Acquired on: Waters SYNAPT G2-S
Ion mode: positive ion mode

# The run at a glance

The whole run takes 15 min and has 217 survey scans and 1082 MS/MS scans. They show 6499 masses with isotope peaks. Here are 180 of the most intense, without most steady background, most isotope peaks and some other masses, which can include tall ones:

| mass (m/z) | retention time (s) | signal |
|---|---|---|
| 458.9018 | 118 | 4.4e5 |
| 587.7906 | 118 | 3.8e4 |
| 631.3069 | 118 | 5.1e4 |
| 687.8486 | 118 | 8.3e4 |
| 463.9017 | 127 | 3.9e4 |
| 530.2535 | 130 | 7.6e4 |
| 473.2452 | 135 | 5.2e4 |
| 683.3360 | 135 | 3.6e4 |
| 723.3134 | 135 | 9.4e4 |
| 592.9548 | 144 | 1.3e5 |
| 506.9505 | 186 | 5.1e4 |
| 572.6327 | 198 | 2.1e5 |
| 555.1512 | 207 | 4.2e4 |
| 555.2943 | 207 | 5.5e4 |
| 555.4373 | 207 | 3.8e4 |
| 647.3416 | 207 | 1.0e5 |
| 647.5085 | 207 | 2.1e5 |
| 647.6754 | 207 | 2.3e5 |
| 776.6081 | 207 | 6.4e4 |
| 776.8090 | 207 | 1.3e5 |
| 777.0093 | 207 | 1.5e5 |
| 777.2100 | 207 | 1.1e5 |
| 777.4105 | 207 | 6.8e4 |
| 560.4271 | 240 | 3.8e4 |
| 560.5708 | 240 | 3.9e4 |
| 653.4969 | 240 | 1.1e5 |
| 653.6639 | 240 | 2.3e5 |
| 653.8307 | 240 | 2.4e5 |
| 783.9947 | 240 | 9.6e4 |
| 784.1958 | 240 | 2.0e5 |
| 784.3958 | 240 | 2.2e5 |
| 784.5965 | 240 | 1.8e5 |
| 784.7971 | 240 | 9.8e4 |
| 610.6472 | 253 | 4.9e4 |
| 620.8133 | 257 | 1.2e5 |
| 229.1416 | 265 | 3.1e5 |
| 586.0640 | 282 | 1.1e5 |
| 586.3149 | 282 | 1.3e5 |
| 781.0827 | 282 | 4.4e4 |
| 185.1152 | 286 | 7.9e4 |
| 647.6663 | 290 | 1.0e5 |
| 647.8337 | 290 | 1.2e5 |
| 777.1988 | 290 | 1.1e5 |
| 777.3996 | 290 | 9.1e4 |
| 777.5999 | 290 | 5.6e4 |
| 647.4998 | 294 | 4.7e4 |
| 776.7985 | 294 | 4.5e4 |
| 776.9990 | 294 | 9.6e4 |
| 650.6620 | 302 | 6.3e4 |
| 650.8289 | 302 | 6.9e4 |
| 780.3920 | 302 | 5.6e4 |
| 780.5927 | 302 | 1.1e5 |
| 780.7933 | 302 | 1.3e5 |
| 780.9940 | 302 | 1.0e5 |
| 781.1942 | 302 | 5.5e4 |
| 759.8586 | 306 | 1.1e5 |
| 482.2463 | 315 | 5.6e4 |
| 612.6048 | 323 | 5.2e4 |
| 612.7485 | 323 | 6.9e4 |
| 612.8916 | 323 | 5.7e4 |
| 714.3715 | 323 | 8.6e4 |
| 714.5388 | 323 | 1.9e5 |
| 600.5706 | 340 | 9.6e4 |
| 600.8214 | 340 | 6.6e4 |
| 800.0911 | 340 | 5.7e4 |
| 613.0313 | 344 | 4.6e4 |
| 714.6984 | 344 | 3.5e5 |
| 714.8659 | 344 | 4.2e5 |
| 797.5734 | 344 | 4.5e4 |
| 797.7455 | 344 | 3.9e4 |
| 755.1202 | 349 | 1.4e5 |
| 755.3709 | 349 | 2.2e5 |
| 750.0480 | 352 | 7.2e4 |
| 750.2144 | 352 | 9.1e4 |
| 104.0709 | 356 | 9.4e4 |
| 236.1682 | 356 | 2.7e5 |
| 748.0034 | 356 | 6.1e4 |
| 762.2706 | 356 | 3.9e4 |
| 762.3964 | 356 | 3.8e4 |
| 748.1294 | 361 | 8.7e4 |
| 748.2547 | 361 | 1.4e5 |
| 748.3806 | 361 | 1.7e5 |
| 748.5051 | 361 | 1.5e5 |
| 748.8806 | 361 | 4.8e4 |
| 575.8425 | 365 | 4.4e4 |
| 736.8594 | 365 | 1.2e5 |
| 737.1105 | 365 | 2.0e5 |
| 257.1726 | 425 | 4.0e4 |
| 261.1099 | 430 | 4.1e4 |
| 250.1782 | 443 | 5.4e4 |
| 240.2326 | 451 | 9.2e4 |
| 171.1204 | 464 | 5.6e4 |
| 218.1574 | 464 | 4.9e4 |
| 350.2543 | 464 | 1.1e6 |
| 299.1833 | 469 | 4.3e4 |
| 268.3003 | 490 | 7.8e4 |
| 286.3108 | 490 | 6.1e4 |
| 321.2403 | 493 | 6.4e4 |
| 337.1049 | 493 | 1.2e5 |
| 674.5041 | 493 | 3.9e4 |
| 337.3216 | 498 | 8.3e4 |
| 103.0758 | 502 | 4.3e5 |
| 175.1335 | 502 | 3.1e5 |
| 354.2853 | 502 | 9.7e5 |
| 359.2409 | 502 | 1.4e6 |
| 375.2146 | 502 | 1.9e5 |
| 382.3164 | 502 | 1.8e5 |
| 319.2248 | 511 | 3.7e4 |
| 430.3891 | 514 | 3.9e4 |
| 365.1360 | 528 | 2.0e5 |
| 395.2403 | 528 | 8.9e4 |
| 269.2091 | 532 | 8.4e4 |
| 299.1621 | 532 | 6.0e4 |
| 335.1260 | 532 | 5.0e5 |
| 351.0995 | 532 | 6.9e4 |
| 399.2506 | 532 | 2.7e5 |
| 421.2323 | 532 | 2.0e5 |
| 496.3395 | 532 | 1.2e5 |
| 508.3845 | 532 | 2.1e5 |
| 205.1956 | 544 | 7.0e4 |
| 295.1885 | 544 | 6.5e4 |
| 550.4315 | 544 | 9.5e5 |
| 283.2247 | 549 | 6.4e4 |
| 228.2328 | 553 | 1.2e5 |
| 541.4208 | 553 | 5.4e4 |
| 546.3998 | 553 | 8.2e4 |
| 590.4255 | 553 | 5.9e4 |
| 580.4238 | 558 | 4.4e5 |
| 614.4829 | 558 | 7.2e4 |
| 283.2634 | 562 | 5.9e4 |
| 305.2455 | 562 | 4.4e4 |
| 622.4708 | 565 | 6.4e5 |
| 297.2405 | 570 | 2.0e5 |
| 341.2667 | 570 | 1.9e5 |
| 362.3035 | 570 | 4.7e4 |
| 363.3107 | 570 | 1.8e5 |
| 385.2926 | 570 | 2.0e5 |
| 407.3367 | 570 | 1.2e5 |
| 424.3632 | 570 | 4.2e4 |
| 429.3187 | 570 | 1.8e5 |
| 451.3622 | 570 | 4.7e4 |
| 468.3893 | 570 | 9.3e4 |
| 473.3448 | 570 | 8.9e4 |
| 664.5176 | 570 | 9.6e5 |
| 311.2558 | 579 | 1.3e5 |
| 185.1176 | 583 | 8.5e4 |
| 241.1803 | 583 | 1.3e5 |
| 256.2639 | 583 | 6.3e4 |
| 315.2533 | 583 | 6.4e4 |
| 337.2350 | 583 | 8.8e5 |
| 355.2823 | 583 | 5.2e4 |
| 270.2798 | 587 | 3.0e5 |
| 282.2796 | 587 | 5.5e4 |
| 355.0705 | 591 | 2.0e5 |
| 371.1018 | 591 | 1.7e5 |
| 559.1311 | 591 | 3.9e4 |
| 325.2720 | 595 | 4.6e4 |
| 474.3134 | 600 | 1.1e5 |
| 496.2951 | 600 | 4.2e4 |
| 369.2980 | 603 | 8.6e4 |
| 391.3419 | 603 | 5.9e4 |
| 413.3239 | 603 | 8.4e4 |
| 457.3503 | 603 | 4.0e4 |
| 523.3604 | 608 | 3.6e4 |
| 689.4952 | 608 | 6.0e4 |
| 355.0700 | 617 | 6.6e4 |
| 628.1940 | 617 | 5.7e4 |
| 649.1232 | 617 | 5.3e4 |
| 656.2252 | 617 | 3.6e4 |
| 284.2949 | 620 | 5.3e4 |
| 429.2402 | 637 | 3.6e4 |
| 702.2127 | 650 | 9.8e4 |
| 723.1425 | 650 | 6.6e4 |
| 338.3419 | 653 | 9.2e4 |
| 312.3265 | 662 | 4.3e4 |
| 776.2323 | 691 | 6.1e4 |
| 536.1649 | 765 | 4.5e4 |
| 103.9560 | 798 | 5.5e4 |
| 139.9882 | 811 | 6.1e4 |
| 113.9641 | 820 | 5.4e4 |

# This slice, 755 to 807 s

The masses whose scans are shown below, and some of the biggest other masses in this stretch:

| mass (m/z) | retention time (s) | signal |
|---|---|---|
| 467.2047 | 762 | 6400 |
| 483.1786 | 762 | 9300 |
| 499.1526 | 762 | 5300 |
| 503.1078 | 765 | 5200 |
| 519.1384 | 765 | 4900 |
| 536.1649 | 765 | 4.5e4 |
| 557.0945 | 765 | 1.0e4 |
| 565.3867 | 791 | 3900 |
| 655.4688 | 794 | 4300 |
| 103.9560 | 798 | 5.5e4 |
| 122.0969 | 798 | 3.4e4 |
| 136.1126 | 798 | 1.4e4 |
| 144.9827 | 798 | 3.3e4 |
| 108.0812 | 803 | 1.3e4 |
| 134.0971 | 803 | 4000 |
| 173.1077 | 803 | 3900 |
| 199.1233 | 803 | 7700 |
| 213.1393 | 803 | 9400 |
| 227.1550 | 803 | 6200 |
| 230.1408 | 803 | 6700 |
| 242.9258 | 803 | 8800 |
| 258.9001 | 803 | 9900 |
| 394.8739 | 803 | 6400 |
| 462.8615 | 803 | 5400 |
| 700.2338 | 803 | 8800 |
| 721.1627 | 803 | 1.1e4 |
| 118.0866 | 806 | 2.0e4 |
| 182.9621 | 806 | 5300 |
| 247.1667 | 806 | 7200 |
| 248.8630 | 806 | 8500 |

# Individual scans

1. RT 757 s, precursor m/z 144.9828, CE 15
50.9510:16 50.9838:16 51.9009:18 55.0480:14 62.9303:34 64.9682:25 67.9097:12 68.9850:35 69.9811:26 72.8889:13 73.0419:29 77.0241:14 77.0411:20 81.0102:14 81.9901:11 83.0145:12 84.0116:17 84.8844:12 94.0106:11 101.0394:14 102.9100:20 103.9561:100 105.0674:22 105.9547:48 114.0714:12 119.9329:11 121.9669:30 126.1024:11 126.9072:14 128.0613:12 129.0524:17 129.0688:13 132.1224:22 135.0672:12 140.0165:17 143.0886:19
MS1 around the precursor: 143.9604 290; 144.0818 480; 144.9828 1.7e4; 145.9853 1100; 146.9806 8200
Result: Tentative composition C5H2N2NaS+. Some main peaks are unassigned, so the spectrum may be mixed.

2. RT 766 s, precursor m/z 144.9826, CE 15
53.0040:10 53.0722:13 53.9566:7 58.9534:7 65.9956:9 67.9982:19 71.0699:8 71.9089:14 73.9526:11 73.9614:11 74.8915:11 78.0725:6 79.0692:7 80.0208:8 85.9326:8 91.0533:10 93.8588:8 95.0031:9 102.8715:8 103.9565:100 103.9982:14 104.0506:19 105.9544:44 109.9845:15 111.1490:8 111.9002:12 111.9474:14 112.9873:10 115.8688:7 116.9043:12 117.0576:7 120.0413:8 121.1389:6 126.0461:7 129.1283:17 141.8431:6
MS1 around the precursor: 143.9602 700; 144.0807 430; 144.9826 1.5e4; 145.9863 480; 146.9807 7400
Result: Not annotated.

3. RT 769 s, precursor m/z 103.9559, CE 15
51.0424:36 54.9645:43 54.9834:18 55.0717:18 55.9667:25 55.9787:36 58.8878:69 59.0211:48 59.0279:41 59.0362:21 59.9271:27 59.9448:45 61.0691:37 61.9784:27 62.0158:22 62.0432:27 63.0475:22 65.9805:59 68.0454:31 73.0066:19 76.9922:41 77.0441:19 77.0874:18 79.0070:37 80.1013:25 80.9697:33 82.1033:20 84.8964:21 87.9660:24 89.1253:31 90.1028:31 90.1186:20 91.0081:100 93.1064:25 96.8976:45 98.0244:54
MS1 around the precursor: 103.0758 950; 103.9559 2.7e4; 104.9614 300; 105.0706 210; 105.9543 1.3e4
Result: Unknown.

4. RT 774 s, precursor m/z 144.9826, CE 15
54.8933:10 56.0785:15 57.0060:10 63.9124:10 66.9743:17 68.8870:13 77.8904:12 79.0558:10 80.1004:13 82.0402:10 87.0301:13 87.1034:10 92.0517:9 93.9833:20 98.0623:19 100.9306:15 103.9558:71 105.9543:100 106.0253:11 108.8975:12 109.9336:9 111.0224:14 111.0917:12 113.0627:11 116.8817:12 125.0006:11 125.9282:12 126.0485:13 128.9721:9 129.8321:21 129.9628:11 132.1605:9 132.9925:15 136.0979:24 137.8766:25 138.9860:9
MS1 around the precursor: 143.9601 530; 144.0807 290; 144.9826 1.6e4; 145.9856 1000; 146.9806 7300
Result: Tentative composition C5H2N2NaS+. Some main peaks are unassigned, so the spectrum may be mixed.

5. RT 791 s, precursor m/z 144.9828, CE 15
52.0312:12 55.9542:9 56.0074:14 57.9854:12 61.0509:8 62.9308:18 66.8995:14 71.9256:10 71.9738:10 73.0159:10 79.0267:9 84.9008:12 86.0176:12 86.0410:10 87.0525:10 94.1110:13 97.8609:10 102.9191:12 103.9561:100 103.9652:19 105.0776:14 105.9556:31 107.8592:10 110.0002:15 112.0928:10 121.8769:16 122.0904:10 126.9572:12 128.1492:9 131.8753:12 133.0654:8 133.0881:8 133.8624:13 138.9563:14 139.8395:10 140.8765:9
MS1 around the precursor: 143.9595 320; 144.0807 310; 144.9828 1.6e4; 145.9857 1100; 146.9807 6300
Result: Tentative composition C5H2N2NaS+. Some main peaks are unassigned, so the spectrum may be mixed.

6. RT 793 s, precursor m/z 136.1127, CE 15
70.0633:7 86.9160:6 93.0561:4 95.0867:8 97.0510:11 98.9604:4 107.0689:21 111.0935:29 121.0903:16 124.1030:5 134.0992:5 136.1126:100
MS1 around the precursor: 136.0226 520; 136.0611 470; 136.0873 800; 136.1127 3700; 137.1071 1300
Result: Tentative composition C9H14N+. The call may need more than this one scan. The spectrum may be mixed.

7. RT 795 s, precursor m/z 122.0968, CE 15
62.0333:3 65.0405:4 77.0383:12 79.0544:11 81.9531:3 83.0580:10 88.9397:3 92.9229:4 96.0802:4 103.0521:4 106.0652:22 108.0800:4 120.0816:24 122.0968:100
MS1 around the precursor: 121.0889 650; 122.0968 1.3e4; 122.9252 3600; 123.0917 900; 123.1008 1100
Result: C8H12N+; most likely C8H11N as [M+H]+. No structure assigned.

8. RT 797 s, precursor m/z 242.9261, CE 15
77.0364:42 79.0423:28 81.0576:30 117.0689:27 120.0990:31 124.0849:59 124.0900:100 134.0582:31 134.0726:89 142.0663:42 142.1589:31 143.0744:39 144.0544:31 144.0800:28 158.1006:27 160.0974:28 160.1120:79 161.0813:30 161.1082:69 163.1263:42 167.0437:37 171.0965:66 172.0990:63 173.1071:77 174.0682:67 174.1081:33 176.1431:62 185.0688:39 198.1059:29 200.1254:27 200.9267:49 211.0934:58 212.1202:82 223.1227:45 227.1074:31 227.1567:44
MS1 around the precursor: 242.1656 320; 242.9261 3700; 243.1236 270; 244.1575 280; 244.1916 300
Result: No confident match or formula.

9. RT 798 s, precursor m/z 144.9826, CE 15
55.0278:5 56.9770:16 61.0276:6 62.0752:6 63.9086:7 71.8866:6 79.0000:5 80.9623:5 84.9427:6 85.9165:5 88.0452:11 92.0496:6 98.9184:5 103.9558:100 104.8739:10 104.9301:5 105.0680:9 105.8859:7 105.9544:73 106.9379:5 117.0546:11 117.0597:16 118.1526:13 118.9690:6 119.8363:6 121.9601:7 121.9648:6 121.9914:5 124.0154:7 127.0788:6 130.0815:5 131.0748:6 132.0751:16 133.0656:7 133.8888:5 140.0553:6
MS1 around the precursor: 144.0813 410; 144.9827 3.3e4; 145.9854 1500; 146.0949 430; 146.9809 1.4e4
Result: No confident match or formula.

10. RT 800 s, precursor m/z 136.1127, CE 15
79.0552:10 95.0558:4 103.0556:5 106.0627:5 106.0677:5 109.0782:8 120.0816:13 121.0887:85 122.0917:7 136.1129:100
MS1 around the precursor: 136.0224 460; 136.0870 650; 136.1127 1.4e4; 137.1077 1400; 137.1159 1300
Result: Tentative composition C9H14N+. The call may need more than this one scan.
Annotated peaks:
- 79.0552: C6H7+ (loss of C3H7N)
- 120.0816: C8H10N+ (loss of CH4)
- 121.0887: C8H11N+•
- 136.1129: precursor

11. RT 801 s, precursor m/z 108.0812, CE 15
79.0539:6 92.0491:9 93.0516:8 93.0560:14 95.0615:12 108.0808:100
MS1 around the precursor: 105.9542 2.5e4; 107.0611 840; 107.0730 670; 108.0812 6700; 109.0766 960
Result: Tentative composition C7H10N+.

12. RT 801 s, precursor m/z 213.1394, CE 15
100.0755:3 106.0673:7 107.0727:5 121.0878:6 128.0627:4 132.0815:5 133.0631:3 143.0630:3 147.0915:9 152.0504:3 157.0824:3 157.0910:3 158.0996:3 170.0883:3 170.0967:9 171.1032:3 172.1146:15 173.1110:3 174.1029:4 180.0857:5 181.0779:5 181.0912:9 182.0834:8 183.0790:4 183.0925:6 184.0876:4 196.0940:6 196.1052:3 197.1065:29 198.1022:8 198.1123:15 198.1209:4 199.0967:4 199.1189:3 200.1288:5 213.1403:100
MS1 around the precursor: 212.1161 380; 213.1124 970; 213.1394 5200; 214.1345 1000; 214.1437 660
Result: No annotation.

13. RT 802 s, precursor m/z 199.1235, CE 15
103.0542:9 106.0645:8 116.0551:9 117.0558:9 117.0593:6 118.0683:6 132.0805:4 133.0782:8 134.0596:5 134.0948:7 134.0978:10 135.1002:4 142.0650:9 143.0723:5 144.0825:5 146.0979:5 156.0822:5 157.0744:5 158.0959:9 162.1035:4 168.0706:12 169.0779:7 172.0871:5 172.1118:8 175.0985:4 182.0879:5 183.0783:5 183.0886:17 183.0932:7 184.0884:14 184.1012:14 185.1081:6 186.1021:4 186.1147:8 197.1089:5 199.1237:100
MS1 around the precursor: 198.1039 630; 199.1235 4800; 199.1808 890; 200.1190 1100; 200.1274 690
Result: Tentative composition C13H15N2+. The call may need more than this one scan.

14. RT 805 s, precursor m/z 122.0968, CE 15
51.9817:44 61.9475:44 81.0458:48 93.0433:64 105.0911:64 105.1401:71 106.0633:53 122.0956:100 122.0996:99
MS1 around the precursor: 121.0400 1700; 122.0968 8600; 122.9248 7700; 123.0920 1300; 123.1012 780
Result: Composition C8H12N+; not identified further. A better scan would help confirm this. Some main peaks are unassigned, so the spectrum may be mixed. The spectrum may be mixed.

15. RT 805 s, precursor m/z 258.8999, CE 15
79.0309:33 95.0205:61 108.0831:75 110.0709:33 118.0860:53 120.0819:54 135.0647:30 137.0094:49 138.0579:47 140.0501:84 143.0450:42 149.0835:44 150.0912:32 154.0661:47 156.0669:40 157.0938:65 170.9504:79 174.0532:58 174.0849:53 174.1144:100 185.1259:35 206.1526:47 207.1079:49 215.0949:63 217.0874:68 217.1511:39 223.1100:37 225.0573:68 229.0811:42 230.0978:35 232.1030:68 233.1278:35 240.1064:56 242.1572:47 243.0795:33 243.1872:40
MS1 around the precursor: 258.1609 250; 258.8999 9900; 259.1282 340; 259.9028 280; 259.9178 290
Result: Not annotated.

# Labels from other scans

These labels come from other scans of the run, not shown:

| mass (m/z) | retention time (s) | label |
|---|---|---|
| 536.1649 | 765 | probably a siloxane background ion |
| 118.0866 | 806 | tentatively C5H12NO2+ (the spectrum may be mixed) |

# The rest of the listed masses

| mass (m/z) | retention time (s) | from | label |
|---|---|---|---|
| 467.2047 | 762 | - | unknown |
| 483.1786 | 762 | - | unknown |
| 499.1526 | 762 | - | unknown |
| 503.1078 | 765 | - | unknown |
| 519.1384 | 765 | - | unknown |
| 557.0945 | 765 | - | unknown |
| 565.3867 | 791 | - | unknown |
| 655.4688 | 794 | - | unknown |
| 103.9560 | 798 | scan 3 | unknown |
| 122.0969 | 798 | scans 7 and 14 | probably C8H11N [M+H]+ |
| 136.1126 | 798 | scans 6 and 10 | tentatively C9H14N+ (the spectrum may be mixed) |
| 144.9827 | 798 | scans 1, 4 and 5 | tentatively C5H2N2NaS+ (the spectrum may be mixed) |
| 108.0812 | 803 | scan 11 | tentatively C7H10N+ |
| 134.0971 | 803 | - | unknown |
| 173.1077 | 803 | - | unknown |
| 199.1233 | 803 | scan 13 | tentatively C13H15N2+ |
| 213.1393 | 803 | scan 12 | unknown |
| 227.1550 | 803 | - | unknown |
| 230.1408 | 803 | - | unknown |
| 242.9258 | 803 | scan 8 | unknown |
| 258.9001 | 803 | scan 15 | unknown |
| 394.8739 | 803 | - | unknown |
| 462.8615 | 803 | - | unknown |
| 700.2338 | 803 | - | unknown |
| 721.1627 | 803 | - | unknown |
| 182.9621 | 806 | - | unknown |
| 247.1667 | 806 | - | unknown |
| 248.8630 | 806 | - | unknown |